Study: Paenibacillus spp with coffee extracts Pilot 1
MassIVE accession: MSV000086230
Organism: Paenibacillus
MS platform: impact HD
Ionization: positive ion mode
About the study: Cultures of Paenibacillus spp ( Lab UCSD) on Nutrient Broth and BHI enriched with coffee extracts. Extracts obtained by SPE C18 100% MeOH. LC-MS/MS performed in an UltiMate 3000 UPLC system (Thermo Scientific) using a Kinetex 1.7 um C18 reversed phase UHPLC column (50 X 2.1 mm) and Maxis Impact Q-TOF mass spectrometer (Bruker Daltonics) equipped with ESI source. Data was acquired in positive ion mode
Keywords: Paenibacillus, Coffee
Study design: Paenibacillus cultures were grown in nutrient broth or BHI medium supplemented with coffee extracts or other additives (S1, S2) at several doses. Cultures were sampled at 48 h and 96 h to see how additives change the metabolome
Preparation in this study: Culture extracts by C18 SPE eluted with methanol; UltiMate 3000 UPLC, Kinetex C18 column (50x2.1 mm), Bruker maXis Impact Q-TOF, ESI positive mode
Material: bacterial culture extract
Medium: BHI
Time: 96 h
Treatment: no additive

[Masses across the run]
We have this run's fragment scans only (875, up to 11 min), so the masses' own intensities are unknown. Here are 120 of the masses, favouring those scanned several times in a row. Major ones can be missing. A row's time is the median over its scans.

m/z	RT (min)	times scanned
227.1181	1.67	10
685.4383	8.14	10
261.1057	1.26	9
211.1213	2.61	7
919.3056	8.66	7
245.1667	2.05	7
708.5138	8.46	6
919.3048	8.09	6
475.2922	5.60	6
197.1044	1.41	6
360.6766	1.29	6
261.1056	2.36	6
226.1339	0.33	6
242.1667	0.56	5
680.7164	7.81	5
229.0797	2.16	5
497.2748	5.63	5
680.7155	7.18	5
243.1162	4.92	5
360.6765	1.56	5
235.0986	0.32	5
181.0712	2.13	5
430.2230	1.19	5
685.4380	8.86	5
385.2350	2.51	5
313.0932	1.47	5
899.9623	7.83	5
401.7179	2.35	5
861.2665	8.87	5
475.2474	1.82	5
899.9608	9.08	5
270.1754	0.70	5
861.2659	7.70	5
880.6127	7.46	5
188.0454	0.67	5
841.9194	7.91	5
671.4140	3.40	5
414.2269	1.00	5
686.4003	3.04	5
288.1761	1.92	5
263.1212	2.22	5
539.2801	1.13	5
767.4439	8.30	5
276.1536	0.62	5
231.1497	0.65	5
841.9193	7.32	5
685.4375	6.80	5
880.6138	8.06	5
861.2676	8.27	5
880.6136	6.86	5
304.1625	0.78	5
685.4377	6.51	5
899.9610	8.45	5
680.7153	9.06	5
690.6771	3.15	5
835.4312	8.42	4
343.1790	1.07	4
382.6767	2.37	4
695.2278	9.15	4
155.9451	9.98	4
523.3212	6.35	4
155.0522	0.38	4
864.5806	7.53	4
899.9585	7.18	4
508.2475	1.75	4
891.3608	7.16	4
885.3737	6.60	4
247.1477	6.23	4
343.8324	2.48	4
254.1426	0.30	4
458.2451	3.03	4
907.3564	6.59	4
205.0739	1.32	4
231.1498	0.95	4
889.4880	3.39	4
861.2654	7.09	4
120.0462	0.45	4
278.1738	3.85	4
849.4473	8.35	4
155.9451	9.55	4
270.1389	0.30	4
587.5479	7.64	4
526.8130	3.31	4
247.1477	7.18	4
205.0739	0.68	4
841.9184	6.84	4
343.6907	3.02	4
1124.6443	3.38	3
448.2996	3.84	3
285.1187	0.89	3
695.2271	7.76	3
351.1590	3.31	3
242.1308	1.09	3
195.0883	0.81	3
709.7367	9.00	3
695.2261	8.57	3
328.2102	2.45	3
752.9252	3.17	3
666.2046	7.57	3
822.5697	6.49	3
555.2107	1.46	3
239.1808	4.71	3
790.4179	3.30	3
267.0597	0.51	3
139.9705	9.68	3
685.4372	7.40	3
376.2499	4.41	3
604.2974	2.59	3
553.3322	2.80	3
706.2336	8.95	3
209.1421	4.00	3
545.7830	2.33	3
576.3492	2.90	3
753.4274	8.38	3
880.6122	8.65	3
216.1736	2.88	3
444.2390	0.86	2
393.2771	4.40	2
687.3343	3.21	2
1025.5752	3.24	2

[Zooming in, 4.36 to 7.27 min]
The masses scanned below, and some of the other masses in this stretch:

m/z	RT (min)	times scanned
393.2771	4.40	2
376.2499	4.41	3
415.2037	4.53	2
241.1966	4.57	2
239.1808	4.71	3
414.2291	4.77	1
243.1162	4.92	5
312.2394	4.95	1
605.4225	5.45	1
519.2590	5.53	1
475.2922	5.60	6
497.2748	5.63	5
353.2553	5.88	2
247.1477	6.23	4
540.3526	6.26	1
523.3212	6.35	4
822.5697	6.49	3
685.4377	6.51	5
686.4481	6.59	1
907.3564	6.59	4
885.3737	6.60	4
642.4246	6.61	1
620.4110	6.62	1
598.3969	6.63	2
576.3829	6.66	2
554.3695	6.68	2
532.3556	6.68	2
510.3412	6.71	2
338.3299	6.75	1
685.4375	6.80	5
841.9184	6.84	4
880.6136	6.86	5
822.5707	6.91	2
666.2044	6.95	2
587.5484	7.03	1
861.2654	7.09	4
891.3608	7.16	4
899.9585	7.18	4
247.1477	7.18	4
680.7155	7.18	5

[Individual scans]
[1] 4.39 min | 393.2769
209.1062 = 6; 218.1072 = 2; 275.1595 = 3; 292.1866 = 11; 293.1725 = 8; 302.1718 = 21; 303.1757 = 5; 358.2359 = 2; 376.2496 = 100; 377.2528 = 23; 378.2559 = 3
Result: Candidate ion formulas, none certain: C22H37N2O4+, score 0.49. Losses from the precursor: NH3 to 376.2496.

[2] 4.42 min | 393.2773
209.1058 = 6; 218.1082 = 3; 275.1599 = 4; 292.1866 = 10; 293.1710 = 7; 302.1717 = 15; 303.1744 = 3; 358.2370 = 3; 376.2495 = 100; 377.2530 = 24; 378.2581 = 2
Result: Candidate ion formulas, none certain: C22H37N2O4+, score 0.40. Losses from the precursor: NH3 to 376.2495.

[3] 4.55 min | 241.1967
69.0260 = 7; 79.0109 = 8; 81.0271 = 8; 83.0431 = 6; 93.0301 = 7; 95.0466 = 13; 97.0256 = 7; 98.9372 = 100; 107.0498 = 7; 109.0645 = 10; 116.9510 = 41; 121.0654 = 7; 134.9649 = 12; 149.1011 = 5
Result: No annotation.

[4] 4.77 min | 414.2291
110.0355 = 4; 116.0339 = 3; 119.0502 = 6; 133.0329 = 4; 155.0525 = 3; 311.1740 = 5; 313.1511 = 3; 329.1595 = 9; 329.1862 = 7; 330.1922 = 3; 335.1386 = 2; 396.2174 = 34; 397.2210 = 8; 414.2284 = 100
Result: Losses from the precursor: H2O to 396.2174. By mass alone: 116.0339 C4H6NO3+.

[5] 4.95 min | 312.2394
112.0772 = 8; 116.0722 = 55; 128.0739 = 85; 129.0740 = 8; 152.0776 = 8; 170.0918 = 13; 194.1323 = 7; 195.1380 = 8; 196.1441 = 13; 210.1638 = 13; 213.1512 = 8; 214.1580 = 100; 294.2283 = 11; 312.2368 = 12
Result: Losses from the precursor: H2O to 294.2283. By mass alone: 170.0918 C7H12N3O2+.

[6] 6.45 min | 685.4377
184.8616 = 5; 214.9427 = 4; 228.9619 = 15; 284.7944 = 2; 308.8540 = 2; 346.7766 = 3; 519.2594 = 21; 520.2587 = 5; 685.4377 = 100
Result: Composition C42H63NaO4P+; not identified further. This ion alone may not settle the call.

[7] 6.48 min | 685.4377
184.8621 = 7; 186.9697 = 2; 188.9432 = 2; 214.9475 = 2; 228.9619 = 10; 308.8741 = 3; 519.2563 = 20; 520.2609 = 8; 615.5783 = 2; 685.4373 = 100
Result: Composition C42H63NaO4P+; not identified further. This ion alone may not settle the call.

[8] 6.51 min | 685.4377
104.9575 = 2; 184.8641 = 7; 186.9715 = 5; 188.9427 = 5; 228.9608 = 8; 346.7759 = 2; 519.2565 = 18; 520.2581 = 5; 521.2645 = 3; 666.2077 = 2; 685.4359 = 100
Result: Best ion formula, uncertain: C42H63NaO4P+. This ion alone may not settle the call.

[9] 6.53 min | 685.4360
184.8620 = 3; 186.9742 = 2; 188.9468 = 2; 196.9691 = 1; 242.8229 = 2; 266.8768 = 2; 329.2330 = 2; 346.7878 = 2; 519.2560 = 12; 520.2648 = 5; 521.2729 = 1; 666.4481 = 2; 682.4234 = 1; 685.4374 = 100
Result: Best ion formula, uncertain: C42H63NaO4P+. This ion alone may not settle the call.

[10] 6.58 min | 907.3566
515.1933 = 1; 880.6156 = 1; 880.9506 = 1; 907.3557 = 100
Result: Best ion formula, uncertain: C42H60NaO20+. This scan alone may not settle the call.

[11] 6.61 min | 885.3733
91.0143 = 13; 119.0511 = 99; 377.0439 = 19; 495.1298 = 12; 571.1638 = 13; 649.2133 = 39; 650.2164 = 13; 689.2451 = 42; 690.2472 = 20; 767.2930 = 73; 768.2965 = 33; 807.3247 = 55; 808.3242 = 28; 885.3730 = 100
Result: Best ion formula, uncertain: C42H61O20+. This ion alone may not settle the call.

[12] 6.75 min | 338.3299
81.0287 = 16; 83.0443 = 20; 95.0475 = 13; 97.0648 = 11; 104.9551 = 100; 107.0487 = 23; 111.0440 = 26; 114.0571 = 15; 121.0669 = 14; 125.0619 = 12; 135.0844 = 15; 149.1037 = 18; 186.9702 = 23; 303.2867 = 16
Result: By mass alone: 111.0440 C6H7O2+, 97.0648 C6H9O+.

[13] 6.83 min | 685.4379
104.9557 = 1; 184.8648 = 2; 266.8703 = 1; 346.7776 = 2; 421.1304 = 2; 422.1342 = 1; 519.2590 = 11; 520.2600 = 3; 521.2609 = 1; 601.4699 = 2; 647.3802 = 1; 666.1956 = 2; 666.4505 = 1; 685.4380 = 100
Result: Best ion formula, uncertain: C42H63NaO4P+. This ion alone may not settle the call.

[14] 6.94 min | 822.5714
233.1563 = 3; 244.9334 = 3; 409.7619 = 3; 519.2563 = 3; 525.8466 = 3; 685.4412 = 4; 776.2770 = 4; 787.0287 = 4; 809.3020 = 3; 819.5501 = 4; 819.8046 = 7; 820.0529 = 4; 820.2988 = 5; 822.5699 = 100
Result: Not annotated.

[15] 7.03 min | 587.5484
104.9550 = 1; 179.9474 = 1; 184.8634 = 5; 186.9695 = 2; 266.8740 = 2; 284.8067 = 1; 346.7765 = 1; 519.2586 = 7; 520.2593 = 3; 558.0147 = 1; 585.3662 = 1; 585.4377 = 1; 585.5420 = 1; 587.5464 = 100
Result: Likely inorganic or metal-containing ion. (p = 0.80)

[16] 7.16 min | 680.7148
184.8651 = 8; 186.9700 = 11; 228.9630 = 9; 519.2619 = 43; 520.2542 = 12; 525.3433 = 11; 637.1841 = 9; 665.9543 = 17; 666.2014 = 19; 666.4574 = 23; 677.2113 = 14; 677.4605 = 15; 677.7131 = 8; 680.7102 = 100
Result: Likely inorganic or metal-containing ion. This scan alone may not settle the call. (p = 0.78)

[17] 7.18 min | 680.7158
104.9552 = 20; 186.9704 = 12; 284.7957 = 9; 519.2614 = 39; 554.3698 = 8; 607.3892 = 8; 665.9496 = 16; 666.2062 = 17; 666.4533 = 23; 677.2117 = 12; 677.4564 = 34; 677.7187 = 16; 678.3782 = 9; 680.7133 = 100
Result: Likely inorganic or metal-containing ion. This scan alone may not settle the call. (p = 0.77)

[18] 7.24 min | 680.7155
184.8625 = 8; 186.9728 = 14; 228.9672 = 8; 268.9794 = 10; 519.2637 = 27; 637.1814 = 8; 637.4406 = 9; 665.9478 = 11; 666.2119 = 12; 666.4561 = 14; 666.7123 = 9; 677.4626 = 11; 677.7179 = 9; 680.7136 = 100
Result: Likely inorganic or metal-containing ion. This scan alone may not settle the call. (p = 0.78)

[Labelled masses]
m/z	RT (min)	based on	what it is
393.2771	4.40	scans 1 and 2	unknown
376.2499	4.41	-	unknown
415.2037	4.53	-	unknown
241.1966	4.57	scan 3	unknown
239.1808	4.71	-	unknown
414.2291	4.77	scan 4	unknown
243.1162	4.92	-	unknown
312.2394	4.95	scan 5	unknown
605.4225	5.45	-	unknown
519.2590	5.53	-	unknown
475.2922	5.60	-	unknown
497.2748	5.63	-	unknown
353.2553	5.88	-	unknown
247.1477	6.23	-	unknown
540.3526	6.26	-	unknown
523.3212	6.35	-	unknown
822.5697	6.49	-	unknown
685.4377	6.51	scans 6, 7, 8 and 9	probably C42H63NaO4P+
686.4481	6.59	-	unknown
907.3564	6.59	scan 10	tentatively C42H60NaO20+
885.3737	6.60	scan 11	tentatively C42H61O20+
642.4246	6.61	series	probably a PEG-type polymer or detergent, one of a series with steps of C2H4O
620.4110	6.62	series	probably a PEG-type polymer or detergent, one of a series with steps of C2H4O
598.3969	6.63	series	probably a PEG-type polymer or detergent, one of a series with steps of C2H4O
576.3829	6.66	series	probably a PEG-type polymer or detergent, one of a series with steps of C2H4O
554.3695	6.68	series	probably a PEG-type polymer or detergent, one of a series with steps of C2H4O
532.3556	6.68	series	probably a PEG-type polymer or detergent, one of a series with steps of C2H4O
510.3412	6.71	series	probably a PEG-type polymer or detergent, one of a series with steps of C2H4O
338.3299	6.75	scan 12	unknown
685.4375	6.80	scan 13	tentatively C42H63NaO4P+
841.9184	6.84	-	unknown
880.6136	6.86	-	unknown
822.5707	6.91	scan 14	unknown
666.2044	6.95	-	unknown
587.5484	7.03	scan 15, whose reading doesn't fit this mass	unknown
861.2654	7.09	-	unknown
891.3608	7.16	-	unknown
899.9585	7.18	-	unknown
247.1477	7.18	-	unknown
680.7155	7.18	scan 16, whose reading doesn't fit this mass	unknown